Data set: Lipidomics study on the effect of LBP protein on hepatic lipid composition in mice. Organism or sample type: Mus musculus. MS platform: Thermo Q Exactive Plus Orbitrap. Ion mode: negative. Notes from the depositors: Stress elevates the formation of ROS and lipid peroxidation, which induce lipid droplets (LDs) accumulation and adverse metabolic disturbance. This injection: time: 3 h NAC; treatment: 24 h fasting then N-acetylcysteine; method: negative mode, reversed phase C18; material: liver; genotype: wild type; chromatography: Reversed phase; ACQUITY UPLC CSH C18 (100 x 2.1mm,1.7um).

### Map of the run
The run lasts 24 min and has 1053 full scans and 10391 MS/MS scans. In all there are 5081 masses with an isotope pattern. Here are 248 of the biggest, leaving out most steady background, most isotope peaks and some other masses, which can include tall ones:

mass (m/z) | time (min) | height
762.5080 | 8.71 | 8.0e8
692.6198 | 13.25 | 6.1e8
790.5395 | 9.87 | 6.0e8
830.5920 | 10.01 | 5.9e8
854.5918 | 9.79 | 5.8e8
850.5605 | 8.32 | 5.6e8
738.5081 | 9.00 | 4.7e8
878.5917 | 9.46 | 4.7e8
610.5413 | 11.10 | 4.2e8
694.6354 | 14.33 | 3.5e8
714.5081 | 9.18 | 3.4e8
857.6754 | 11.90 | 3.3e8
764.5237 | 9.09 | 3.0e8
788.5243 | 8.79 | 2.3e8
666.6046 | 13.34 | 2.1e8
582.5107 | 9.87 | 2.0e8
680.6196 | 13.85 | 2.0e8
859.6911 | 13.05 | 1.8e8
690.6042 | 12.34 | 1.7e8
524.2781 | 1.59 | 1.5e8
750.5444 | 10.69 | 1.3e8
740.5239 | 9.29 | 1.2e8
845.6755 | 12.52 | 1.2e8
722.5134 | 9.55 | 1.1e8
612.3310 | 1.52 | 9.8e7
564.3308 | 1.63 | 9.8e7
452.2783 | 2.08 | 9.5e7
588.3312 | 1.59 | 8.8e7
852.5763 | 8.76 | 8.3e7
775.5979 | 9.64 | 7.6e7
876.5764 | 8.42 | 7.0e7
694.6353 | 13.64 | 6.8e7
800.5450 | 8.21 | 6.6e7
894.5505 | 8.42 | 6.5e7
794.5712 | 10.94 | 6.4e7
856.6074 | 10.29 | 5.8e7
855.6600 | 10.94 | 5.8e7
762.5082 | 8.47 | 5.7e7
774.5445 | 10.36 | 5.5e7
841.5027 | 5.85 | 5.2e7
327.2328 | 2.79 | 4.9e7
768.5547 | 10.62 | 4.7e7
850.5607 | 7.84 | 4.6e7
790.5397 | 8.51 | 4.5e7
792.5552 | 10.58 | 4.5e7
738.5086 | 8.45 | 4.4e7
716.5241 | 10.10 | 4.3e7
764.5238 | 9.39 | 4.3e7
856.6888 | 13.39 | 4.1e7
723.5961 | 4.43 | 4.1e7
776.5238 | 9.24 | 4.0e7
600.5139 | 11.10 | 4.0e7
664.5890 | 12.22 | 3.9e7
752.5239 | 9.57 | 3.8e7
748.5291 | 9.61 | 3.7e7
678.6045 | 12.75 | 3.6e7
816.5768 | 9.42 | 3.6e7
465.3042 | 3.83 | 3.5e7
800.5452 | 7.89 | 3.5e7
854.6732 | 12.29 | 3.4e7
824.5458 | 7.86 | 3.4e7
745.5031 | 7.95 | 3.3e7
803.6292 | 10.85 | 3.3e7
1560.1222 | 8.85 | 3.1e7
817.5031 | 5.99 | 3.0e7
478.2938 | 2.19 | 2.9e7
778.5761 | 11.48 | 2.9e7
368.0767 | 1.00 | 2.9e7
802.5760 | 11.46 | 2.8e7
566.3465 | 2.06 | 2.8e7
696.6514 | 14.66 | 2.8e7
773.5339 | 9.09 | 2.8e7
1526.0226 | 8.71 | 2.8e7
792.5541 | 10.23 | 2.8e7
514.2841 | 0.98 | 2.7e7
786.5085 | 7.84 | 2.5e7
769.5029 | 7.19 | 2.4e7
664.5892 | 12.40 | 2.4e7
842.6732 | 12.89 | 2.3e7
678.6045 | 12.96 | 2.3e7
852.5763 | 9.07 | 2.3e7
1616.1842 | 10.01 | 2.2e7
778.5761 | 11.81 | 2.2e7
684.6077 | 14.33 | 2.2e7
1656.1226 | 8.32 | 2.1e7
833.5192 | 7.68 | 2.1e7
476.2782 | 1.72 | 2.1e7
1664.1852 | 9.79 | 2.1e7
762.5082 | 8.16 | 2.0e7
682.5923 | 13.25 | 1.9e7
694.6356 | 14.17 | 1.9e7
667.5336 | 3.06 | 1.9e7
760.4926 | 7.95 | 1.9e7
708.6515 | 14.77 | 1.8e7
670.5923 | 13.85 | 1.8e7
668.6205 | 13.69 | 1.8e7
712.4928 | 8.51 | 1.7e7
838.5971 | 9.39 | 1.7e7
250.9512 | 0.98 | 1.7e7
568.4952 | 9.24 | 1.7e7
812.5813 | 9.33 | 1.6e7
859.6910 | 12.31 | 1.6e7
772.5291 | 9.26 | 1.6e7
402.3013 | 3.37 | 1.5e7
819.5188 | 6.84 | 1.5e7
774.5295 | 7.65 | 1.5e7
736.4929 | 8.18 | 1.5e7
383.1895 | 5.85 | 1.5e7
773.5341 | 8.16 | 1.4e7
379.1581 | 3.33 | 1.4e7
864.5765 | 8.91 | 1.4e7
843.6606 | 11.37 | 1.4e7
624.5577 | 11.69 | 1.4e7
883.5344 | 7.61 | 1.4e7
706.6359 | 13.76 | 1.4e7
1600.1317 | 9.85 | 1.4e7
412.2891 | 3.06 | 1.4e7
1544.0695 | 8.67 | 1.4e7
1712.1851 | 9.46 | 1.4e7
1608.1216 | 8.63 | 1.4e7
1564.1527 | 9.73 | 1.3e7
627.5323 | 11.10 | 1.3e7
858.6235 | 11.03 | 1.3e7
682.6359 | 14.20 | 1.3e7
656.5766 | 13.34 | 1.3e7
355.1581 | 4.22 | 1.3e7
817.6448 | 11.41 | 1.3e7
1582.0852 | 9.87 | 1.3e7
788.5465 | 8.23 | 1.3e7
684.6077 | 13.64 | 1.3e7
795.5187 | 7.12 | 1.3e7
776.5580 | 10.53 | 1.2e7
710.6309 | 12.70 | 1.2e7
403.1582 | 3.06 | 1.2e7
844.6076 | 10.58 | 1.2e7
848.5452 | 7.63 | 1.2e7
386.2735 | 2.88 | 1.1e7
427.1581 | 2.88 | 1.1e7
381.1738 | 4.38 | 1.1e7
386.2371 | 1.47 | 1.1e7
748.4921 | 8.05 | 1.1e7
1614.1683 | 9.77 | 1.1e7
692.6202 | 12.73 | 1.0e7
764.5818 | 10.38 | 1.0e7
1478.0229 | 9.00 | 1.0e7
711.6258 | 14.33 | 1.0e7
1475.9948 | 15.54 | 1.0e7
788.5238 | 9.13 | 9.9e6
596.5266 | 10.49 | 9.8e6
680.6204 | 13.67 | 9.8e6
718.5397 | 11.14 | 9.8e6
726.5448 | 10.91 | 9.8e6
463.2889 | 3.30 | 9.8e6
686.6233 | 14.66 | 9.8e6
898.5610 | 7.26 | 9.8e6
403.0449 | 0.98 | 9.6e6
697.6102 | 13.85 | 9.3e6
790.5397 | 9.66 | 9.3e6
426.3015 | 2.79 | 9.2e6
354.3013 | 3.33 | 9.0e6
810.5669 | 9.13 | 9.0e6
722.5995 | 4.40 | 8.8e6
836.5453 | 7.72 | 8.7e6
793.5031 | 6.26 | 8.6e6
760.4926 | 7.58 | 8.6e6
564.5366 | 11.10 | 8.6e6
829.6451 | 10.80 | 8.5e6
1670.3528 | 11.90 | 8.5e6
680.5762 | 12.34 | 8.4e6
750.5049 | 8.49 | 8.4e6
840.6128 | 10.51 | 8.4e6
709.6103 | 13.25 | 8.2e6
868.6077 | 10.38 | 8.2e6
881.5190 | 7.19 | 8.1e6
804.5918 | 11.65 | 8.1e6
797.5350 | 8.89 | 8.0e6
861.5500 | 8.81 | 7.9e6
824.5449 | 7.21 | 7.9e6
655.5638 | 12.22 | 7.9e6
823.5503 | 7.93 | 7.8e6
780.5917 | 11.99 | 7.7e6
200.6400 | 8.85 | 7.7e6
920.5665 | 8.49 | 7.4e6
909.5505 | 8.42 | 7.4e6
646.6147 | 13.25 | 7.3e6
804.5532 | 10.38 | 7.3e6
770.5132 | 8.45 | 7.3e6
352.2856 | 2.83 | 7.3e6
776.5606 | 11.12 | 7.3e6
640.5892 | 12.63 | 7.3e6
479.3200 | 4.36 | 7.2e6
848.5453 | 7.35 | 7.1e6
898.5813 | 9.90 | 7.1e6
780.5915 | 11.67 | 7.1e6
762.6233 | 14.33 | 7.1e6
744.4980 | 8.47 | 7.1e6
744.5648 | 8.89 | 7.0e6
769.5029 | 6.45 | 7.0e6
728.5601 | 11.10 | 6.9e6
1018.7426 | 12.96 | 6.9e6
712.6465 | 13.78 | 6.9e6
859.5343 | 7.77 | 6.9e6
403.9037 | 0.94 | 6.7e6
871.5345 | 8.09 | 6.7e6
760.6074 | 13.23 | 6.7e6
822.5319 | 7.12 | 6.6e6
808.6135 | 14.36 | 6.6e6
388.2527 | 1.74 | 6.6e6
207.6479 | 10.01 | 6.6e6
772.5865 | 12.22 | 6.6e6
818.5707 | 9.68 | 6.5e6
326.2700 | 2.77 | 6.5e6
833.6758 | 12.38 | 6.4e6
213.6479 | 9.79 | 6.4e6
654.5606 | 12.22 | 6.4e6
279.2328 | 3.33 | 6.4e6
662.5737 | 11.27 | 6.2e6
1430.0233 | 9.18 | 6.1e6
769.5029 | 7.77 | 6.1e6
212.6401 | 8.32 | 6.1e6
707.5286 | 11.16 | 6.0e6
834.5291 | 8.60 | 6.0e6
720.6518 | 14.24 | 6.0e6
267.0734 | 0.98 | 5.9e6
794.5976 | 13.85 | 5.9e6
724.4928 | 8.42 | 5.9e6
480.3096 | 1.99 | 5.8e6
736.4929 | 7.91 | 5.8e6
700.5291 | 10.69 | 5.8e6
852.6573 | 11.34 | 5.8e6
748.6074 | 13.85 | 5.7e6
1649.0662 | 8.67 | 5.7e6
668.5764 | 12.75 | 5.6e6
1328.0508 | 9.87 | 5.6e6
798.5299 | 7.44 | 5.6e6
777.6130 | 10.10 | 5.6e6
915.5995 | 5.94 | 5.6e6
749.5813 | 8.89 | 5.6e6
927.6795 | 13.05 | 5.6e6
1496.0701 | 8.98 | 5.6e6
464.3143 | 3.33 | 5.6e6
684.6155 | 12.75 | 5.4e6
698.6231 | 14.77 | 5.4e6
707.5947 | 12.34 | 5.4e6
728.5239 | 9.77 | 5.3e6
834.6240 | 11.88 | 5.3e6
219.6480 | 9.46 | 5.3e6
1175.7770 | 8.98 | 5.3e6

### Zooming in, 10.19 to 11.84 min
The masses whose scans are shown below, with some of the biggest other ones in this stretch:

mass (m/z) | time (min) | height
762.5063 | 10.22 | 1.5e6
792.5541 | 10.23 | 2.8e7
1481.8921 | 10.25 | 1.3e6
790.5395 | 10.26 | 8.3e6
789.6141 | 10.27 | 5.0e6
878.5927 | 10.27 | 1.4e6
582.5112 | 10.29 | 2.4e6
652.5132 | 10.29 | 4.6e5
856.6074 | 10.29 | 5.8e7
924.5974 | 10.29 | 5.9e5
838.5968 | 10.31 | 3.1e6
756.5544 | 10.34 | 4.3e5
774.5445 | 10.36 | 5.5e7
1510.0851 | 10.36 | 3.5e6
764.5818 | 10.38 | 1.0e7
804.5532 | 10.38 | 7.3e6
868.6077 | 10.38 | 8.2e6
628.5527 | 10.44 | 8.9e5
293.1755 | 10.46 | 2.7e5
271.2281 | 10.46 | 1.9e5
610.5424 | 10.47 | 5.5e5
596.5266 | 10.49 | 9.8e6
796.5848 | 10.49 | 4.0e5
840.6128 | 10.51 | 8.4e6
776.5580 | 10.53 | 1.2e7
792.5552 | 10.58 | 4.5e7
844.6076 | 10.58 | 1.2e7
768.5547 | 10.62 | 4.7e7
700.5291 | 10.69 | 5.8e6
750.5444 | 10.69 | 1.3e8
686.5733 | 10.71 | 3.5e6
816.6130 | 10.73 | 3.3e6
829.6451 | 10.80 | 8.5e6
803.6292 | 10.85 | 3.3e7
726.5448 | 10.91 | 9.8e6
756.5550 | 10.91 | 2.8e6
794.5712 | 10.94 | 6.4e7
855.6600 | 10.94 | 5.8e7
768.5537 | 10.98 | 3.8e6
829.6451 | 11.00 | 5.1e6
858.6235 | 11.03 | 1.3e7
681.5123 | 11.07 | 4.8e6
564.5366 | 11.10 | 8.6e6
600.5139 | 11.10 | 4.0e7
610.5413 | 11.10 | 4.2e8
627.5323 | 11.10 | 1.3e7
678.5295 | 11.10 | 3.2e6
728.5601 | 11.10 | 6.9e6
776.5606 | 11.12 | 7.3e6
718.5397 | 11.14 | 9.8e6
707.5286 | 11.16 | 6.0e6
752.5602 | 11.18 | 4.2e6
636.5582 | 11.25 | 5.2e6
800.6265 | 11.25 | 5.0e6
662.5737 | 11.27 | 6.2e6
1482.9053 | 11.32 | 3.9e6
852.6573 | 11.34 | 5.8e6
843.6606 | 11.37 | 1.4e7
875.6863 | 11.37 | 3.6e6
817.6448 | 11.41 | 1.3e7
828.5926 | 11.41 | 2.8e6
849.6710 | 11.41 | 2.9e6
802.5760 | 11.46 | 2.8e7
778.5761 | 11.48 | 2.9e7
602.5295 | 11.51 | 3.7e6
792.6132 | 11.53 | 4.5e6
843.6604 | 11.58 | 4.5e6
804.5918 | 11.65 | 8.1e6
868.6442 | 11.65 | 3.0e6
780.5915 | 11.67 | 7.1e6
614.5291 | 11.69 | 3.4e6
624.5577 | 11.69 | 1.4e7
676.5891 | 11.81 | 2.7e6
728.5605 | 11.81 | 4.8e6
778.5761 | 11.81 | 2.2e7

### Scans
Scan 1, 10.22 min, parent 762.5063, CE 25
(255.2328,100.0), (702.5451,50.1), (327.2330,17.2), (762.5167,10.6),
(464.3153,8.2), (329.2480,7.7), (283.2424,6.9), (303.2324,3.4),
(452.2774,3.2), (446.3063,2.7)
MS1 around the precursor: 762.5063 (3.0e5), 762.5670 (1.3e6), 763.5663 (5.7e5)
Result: [M-H]- of PE 38:6, C43H74NO8P. Estimated probability 0.95.
Assigned peaks:
329.2480 C22H33O2-
327.2330 C22H31O2-
283.2424 C21H31-
255.2328 C16H31O2-

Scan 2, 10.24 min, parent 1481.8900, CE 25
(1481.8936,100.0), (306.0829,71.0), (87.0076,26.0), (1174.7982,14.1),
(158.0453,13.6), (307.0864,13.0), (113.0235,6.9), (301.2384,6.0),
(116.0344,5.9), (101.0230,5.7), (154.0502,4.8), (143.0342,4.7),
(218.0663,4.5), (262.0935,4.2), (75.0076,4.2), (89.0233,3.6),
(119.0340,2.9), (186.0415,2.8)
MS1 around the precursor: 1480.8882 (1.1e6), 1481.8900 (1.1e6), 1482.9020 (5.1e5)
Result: Tentatively CCCCCCCCC=CCCCCCCCCCCCCCC(=O)NC(COC1OC(CO)C(OC2OC(CO)C(OC3OC(CO)C(O)C(O)C3NC(C)=O)C(OC3(C(=O)O)CC(O)C(NC(=O)CO)C(C(O)C(O)CO)O3)C2O)C(O)C1O)C(O)C=CCCCCCCCCCCCCC or a related isomer (C73H131N3O27, [M-H]-). The selected precursor is its M+1 isotope peak. Estimated probability 0.55.

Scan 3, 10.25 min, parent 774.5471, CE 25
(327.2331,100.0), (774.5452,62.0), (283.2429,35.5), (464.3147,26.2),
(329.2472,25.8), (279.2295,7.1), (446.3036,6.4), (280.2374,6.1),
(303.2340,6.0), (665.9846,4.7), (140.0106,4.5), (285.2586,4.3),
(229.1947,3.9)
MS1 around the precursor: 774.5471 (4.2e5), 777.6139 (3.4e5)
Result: A weak lead: PE O-40:7, C45H78NO7P, [M-H]-. Estimated probability 0.57.
Assigned peaks:
774.5452 C45H77NO7P- precursor
464.3147 C23H47NO6P-
446.3036 C23H45NO5P-
327.2331 C22H31O2-
285.2586 C21H33-
283.2429 C21H31-

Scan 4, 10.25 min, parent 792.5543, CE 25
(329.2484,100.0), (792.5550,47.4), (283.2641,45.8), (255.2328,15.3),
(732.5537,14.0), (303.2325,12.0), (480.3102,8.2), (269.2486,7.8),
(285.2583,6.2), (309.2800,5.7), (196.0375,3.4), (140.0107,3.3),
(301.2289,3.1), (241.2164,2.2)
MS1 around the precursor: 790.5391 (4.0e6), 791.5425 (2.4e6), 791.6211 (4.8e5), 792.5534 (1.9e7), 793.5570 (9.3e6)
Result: [M-H]- of PE 18:0_22:5, C45H80NO8P (rule-based lipid annotation).
Assigned peaks:
792.5550 C45H79NO8P- precursor
480.3102 C23H47NO7P-
329.2484 C22H33O2-
309.2800 C20H37O2-
303.2325 C20H31O2-
285.2583 C21H33-
283.2641 C18H35O2-
269.2486 C17H33O2-
255.2328 C16H31O2-

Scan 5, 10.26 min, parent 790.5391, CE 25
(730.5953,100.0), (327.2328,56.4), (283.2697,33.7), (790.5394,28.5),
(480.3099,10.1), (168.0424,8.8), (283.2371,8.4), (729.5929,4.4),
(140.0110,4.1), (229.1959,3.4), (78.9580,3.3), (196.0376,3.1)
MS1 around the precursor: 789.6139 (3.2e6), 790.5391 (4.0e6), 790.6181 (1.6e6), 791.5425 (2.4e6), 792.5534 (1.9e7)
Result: Ion formula C45H77NO8P-; adduct and structure open. Much of the strong signal is not assigned to this ion.

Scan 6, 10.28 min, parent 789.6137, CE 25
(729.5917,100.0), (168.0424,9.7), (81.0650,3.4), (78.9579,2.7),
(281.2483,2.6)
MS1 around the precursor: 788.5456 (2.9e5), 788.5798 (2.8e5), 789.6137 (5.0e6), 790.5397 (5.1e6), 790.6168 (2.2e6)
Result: [M+HCOO]- of SM 37:1;O2, C42H85N2O6P (rule-based lipid annotation). Sum composition; the individual chains are not resolved.
Assigned peaks:
729.5917 C41H82N2O6P- (C2H4O2 lost)
168.0424 C4H11NO4P-

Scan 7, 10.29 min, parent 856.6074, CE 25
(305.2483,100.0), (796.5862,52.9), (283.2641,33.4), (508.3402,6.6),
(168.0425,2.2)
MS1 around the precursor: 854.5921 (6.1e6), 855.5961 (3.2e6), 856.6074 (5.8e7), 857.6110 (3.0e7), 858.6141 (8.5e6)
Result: PC 18:0_20:3, C46H86NO8P, [M+HCOO]-; phosphatidylcholine by its class-specific fragments.
Assigned peaks:
796.5862 C45H83NO8P- (C2H4O2 lost)
508.3402 C25H51NO7P-
305.2483 C20H33O2-
283.2641 C18H35O2-

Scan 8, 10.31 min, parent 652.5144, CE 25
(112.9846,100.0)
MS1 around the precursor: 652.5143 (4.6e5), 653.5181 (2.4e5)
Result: Likely inorganic or metal-containing ion. Estimated probability 0.65.

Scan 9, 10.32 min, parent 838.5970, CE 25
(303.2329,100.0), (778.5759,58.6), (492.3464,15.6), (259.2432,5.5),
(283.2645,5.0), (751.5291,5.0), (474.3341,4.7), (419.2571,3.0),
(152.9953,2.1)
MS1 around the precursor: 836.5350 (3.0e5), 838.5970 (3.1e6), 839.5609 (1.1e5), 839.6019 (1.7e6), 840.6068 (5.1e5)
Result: C47H85NO9P-; most likely C46H84NO7P as [M+HCOO]-. No structure assigned. Estimated probability 0.94. Class: Glycerophospholipids.
Assigned peaks:
778.5759 C45H81NO7P- (C2H4O2 lost)
751.5291 C43H76O8P- (C4H9NO lost)
492.3464 C25H51NO6P-
474.3341 C25H49NO5P-
303.2329 C20H31O2-
283.2645 C18H35O2-
259.2432 C19H31-

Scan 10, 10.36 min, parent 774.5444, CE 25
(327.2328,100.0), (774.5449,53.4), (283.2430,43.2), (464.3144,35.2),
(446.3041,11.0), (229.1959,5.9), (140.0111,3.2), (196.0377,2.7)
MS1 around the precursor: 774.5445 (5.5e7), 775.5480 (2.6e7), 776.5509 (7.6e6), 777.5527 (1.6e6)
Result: Ion formula C45H77NO7P-; adduct and structure open. Estimated probability 1.00. Class: Glycerophospholipids.
Assigned peaks:
774.5449 C45H77NO7P- precursor
464.3144 C23H47NO6P-
446.3041 C23H45NO5P-
327.2328 C22H31O2-
283.2430 C21H31-
229.1959 C17H25-

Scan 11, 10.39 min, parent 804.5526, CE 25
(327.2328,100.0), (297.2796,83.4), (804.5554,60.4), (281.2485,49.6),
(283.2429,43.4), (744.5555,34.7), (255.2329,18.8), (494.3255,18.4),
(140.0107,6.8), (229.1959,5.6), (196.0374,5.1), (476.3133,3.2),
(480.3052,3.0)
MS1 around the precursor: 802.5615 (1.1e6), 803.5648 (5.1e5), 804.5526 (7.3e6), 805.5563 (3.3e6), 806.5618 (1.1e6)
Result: Fragments are those of a phosphatidylethanolamine. Mass fits PE 19:0_22:6, C46H80NO8P, as [M-H]-. Chain lengths come from the fragments; sn-positions and double-bond positions are open.
Assigned peaks:
804.5554 C46H79NO8P- precursor
494.3255 C24H49NO7P-
327.2328 C22H31O2-
297.2796 C19H37O2-
283.2429 C21H31-
281.2485 C18H33O2-
255.2329 C16H31O2-
229.1959 C17H25-
196.0374 C5H11NO5P-

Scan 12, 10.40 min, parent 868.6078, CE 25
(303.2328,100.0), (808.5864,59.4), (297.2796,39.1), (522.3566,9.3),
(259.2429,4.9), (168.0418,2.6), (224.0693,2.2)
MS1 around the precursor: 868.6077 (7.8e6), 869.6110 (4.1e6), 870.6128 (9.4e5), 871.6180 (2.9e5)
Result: Level 3: PC 19:0_20:4 | C47H86NO8P | [M+HCOO]-.
Assigned peaks:
808.5864 C46H83NO8P- (C2H4O2 lost)
522.3566 C26H53NO7P-
303.2328 C20H31O2-
297.2796 C19H37O2-
259.2429 C19H31-

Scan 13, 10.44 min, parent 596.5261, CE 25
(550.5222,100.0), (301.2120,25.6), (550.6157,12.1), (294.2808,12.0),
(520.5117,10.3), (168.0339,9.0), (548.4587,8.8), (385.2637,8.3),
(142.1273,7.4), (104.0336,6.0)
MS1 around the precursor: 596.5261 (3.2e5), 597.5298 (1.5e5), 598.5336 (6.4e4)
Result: Ion formula C36H70NO5-; adduct and structure open. This scan alone may not settle the call.

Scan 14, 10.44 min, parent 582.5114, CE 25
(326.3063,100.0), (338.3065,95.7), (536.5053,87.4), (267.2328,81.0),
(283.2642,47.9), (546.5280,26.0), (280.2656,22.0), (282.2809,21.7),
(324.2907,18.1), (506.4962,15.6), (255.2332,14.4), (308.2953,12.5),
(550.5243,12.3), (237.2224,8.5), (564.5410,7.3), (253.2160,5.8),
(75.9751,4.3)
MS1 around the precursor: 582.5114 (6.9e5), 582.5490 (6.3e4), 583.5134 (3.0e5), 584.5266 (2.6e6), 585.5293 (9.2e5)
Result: Ion formula C35H68NO5-; adduct and structure open. Estimated probability 0.91.
Assigned peaks:
536.5053 C34H66NO3- (CH2O2 lost)
338.3065 C21H40NO2-
326.3063 C20H40NO2-
324.2907 C20H38NO2-
308.2953 C20H38NO-
283.2642 C18H35O2-
282.2809 C18H36NO-
267.2328 C17H31O2-
255.2332 C16H31O2-
237.2224 C16H29O-

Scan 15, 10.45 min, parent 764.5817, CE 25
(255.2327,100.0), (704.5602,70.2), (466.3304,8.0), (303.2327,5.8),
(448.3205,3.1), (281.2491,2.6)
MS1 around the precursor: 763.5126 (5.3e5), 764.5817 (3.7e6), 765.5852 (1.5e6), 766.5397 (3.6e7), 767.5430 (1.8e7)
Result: C41H83NO9P-; most likely C40H82NO7P as [M+HCOO]-. No structure assigned. Estimated probability 0.98. Class: Glycerophospholipids.
Assigned peaks:
704.5602 C39H79NO7P- (C2H4O2 lost)
466.3304 C23H49NO6P-
303.2327 C20H31O2-
255.2327 C16H31O2-

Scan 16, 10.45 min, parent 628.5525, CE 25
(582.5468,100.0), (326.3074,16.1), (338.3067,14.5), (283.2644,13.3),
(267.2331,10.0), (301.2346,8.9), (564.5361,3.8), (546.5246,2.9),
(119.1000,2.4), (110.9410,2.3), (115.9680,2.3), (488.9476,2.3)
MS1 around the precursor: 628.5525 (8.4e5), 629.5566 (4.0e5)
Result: Ion formula C37H74NO6-; adduct and structure open. Estimated probability 1.00. Class: Sphingolipids.
Assigned peaks:
582.5468 C36H72NO4- (CH2O2 lost)
338.3067 C21H40NO2-
283.2644 C18H35O2-
267.2331 C17H31O2-

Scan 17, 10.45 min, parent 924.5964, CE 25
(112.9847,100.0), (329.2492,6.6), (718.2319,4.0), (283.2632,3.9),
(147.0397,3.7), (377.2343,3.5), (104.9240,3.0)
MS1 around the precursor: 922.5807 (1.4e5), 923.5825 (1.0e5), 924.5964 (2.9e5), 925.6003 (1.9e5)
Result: Elutes with scan 7, and together they fit one molecule, C46H86NO8P, as [M+HCOO]- there and [M+HCOO+HCOONa]- here. Going by this scan only: Best ion formula, uncertain: C50H87NO12P-. This ion alone may not settle the call. Much of the strong signal is not assigned to this ion.

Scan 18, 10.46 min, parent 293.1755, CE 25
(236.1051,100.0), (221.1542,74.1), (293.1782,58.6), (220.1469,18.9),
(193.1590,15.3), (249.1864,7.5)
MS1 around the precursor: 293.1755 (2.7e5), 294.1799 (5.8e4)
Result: Ranked ion formulas (unconfirmed): C17H25O4- 0.85. Under C17H25O4-: fragment formulas: 249.1864 C16H25O2-, 221.1542 C14H21O2-, 193.1590 C13H21O-.

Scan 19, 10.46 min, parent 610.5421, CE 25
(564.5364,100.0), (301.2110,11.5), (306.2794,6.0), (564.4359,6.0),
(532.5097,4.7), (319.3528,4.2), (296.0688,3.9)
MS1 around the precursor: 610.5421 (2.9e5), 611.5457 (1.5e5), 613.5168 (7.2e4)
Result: Ion formula C37H72NO5-; adduct and structure open. Estimated probability 1.00. Class: Sphingolipids.
Assigned peaks:
564.5364 C36H70NO3- (CH2O2 lost)
532.5097 C35H66NO2- (C2H6O3 lost)
306.2794 C20H36NO-

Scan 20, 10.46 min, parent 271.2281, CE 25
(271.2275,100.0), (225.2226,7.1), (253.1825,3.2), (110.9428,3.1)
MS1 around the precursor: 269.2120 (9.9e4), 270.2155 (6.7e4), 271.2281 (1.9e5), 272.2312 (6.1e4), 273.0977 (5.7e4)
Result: Ion formula C16H31O3-; adduct and structure open. Estimated probability 1.00. Class: Fatty Acyls.
Assigned peaks:
271.2275 C16H31O3- precursor
225.2226 C15H29O- (CH2O2 lost)

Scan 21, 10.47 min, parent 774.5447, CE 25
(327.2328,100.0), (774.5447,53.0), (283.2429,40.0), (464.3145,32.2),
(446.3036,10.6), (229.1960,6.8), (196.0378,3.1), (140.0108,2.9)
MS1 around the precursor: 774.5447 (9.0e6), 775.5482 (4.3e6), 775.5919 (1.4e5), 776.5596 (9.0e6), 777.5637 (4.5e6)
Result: A weak lead: PE O-40:7, C45H78NO7P, [M-H]-. Estimated probability 0.58.
Assigned peaks:
774.5447 C45H77NO7P- precursor
464.3145 C23H47NO6P-
446.3036 C23H45NO5P-
327.2328 C22H31O2-
283.2429 C21H31-
229.1960 C17H25-

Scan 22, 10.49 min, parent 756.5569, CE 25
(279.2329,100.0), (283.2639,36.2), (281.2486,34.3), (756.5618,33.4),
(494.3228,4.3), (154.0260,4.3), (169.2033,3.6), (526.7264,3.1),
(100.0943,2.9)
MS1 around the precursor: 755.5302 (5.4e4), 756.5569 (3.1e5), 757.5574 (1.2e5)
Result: C42H79NO8P-; most likely C42H80NO8P as [M-H]-. No structure assigned. Estimated probability 0.94. Class: Glycerophospholipids.
Assigned peaks:
756.5618 C42H79NO8P- precursor
283.2639 C18H35O2-
281.2486 C18H33O2-
279.2329 C18H31O2-

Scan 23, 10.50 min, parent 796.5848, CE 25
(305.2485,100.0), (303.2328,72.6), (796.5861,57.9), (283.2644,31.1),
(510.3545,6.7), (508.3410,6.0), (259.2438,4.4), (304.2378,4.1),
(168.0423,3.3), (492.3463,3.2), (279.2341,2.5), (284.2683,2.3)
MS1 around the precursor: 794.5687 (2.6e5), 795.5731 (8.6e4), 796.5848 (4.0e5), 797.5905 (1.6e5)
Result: C45H83NO8P-; most likely C45H84NO8P as [M-H]-. No structure assigned. Estimated probability 0.92. Class: Glycerophospholipids.
Ranked candidates for C45H84NO8P [M-H]-:
CCCCCCCCC=CCC=CCC=CCCCC(=O)OC(COC(=O)CCCCCCCCCCCCCCCCC)COP(=O)(O)OCCN(C)C: 22%
CCCCCCCCC=CCC=CCC=CCCCC(=O)OCC(COP(=O)(O)OCCN(C)C)OC(=O)CCCCCCCCCCCCCCCCC: 6%
something else: 72%
Assigned peaks:
796.5861 C45H83NO8P- precursor
510.3545 C25H53NO7P-
508.3410 C25H51NO7P-
305.2485 C20H33O2-
303.2328 C20H31O2-
283.2644 C18H35O2-
259.2438 C19H31-

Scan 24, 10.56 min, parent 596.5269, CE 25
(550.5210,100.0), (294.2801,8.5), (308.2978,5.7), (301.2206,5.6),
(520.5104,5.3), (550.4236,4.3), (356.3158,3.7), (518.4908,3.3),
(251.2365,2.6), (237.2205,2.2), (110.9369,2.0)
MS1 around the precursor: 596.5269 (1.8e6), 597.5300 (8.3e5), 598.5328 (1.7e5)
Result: Ion formula C36H70NO5-; adduct and structure open. Estimated probability 1.00. Class: Sphingolipids.
Assigned peaks:
550.5210 C35H68NO3- (CH2O2 lost)
520.5104 C34H66NO2- (C2H4O3 lost)
294.2801 C19H36NO-

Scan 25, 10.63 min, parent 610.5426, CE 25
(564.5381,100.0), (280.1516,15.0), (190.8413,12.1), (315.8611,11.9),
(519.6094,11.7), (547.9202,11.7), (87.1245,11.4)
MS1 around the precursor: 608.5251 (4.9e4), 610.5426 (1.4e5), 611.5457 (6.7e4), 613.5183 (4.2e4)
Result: Ion formula C37H72NO5-; adduct and structure open.

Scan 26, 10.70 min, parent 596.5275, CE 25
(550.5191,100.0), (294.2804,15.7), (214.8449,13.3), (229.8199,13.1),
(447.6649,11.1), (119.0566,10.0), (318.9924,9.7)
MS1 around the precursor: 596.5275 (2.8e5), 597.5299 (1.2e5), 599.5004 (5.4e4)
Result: Best ion formula, uncertain: C36H70NO5-. Estimated probability 0.59. Class: Sphingolipids.
Assigned peaks:
550.5191 C35H68NO3- (CH2O2 lost)
294.2804 C19H36NO-

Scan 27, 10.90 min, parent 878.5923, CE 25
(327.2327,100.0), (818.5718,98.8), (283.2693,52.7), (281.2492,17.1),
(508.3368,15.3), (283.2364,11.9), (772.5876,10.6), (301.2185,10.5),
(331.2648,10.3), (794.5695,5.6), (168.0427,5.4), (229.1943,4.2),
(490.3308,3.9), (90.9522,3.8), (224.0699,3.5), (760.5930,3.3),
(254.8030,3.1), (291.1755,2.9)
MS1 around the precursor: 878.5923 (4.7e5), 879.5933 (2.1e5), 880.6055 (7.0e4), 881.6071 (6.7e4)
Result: This mass peaks at the same time as that of scan 7, and together they fit one molecule, C46H86NO8P, as [M+HCOO]- there and [M-H+HCOONa]- here. Going by this scan only: C49H85NO10P-; most likely C48H84NO8P as [M+HCOO]-. No structure assigned. Estimated probability 0.96. Class: Glycerophospholipids.
Assigned peaks:
818.5718 C47H81NO8P- (C2H4O2 lost)
794.5695 C45H81NO8P- (C4H4O2 lost)
331.2648 C22H35O2-
327.2327 C22H31O2-
281.2492 C18H33O2-
168.0427 C4H11NO4P-

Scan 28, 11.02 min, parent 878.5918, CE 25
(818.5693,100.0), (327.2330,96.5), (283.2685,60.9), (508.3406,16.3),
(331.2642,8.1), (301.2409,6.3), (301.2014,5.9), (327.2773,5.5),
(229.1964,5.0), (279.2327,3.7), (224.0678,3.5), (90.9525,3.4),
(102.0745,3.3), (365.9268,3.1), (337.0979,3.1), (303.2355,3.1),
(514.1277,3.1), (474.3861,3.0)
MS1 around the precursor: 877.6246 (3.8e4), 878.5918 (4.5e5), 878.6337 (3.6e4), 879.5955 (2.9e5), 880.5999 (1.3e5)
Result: This mass peaks at the same time as that of scan 7, and together they fit one molecule, C46H86NO8P, as [M+HCOO]- there and [M-H+HCOONa]- here. From this scan alone: C49H85NO10P-; most likely C48H84NO8P as [M+HCOO]-. No structure assigned. Estimated probability 0.96. Class: Glycerophospholipids.
Assigned peaks:
818.5693 C47H81NO8P- (C2H4O2 lost)
508.3406 C25H51NO7P-
331.2642 C22H35O2-
327.2330 C22H31O2-
301.2014 C16H29O5-
229.1964 C17H25-

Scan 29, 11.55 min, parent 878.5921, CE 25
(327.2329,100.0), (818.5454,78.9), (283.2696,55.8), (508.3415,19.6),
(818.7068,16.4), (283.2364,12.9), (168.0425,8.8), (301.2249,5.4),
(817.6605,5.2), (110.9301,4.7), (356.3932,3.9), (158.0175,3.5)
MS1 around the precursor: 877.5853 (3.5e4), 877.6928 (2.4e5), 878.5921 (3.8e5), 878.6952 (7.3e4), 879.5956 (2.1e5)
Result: This mass peaks at the same time as that of scan 7, and the two masses fit one molecule, C46H86NO8P, as [M+HCOO]- there and [M-H+HCOONa]- here. Going by this scan only: C49H85NO10P-; most likely C48H84NO8P as [M+HCOO]-. No structure assigned. Estimated probability 0.91. Class: Glycerophospholipids.
Assigned peaks:
818.5454 C47H79O9P-•
327.2329 C22H31O2-
168.0425 C4H11NO4P-

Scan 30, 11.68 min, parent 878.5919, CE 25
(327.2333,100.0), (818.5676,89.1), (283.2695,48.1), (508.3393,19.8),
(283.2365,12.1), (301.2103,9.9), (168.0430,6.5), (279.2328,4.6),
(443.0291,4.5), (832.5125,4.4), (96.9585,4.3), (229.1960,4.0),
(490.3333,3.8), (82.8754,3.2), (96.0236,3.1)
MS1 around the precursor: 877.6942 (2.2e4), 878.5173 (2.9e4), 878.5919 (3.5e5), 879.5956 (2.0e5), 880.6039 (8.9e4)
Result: This mass peaks at the same time as that of scan 7, and the two masses fit one molecule, C46H86NO8P, as [M+HCOO]- there and [M-H+HCOONa]- here. Without that clue: C49H85NO10P-; most likely C48H84NO8P as [M+HCOO]-. No structure assigned. Estimated probability 0.97. Class: Glycerophospholipids.
Assigned peaks:
818.5676 C47H81NO8P- (C2H4O2 lost)
508.3393 C25H51NO7P-
327.2333 C22H31O2-
279.2328 C18H31O2-
168.0430 C4H11NO4P-

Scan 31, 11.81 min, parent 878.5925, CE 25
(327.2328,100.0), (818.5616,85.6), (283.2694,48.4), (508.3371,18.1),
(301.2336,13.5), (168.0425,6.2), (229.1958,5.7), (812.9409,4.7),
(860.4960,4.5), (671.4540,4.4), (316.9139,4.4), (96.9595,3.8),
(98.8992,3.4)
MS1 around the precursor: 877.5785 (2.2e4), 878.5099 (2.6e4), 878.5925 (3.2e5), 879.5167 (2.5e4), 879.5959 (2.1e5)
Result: This mass peaks at the same time as that of scan 7, and together they fit one molecule, C46H86NO8P, as [M+HCOO]- there and [M-H+HCOONa]- here. Going by this scan only: Ion formula C49H85NO10P-; adduct and structure open. This scan alone may not settle the call. Much of the strong signal is not assigned to this ion.

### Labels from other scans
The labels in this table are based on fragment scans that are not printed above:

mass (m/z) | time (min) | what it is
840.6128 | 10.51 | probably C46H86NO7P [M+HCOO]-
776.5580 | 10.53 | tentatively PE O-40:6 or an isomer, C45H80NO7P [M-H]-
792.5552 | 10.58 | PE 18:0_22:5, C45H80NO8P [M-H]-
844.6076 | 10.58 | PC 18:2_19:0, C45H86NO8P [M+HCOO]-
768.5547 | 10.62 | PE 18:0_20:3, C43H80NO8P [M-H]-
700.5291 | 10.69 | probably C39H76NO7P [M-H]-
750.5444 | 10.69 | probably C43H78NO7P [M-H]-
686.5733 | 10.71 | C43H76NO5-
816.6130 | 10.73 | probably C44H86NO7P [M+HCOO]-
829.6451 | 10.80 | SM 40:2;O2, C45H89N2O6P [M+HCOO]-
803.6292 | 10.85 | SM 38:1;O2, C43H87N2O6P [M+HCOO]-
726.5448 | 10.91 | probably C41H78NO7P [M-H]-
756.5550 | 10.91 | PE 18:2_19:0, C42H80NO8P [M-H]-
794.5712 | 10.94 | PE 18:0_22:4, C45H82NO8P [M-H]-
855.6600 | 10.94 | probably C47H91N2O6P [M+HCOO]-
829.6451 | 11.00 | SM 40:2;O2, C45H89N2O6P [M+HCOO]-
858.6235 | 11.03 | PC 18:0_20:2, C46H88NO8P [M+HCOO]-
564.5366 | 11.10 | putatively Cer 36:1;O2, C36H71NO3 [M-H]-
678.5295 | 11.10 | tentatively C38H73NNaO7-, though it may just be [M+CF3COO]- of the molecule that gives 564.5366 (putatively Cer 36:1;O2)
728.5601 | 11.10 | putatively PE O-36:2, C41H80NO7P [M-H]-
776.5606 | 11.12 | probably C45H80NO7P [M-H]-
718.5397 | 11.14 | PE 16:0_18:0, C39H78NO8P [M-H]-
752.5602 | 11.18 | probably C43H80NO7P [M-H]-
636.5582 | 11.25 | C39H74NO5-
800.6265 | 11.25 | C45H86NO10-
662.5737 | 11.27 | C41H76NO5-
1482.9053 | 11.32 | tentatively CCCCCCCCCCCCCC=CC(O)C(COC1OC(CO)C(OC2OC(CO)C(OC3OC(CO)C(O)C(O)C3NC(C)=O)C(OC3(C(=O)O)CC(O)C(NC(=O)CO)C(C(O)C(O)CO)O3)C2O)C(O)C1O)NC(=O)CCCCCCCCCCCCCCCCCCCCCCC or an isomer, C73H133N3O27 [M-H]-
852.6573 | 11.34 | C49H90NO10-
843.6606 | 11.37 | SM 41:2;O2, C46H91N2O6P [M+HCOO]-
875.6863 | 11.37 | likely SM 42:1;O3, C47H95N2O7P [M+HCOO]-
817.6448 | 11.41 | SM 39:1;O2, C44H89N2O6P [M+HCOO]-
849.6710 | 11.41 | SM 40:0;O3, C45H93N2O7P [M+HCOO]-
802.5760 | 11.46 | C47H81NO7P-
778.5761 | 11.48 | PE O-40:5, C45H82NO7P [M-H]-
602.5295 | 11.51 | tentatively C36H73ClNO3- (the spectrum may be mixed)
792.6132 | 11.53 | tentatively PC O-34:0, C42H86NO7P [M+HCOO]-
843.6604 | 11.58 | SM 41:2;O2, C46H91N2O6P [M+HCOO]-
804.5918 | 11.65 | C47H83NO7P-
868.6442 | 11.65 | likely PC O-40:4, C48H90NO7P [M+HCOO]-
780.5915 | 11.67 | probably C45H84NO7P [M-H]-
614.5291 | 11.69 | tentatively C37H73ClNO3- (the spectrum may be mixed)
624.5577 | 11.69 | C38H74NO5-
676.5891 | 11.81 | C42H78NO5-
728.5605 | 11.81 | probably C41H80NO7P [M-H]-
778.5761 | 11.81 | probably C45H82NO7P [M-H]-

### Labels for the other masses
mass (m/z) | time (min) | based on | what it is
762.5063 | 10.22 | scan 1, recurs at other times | PE 38:6, C43H74NO8P [M-H]- (perhaps background, or a peak's tail)
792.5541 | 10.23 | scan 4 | PE 18:0_22:5, C45H80NO8P [M-H]-
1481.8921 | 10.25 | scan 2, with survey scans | probably an isotope peak of 1480.8892
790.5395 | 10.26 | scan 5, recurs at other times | probably C45H77NO8P- (the spectrum may be mixed) (perhaps background, or a peak's tail)
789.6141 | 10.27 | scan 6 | SM 37:1;O2, C42H85N2O6P [M+HCOO]-
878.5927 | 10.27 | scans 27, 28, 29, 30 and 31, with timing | probably C48H84NO8P [M+HCOO]-, though it may just be [M-H+HCOONa]- of the molecule that gives 856.6074 (PC 18:0_20:3)
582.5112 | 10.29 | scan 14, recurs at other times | C35H68NO5- (perhaps background, or a peak's tail)
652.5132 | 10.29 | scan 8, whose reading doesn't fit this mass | not assigned
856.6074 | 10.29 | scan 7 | PC 18:0_20:3, C46H86NO8P [M+HCOO]-
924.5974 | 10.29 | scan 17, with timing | tentatively C50H87NO12P- (the spectrum may be mixed), though it may just be [M+HCOO+HCOONa]- of the molecule that gives 856.6074 (PC 18:0_20:3)
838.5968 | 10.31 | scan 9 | probably C46H84NO7P [M+HCOO]-
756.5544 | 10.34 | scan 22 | probably C42H80NO8P [M-H]-
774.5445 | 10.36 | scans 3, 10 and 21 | tentatively PE O-40:7, C45H78NO7P [M-H]-
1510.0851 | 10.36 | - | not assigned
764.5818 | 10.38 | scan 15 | probably C40H82NO7P [M+HCOO]-
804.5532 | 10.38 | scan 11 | PE 19:0_22:6, C46H80NO8P [M-H]-
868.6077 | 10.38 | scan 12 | PC 19:0_20:4, C47H86NO8P [M+HCOO]-
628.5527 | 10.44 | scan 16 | C37H74NO6-
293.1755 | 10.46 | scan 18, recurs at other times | not assigned (perhaps background, or a peak's tail)
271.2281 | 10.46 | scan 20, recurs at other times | C16H31O3- (perhaps background, or a peak's tail)
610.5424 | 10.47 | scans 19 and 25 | C37H72NO5-
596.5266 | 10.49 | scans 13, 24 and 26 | probably C36H70NO5-
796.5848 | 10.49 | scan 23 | probably C45H84NO8P [M-H]-
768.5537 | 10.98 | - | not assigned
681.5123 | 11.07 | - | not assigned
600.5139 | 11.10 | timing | probably [M+Cl]- of the molecule that gives 564.5366 (putatively Cer 36:1;O2)
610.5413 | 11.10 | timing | probably [M+HCOO]- of the molecule that gives 564.5366 (putatively Cer 36:1;O2)
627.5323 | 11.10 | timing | probably [M+NO3]- of the molecule that gives 564.5366 (putatively Cer 36:1;O2)
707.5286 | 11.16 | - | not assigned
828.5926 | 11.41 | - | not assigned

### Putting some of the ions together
- At 11.10 min, 4 masses probably come from one molecule, putatively Cer 36:1;O2 (C36H71NO3): 564.5366 [M-H]-, 610.5413 [M+HCOO]-, 600.5139 [M+Cl]- and 627.5323 [M+NO3]-.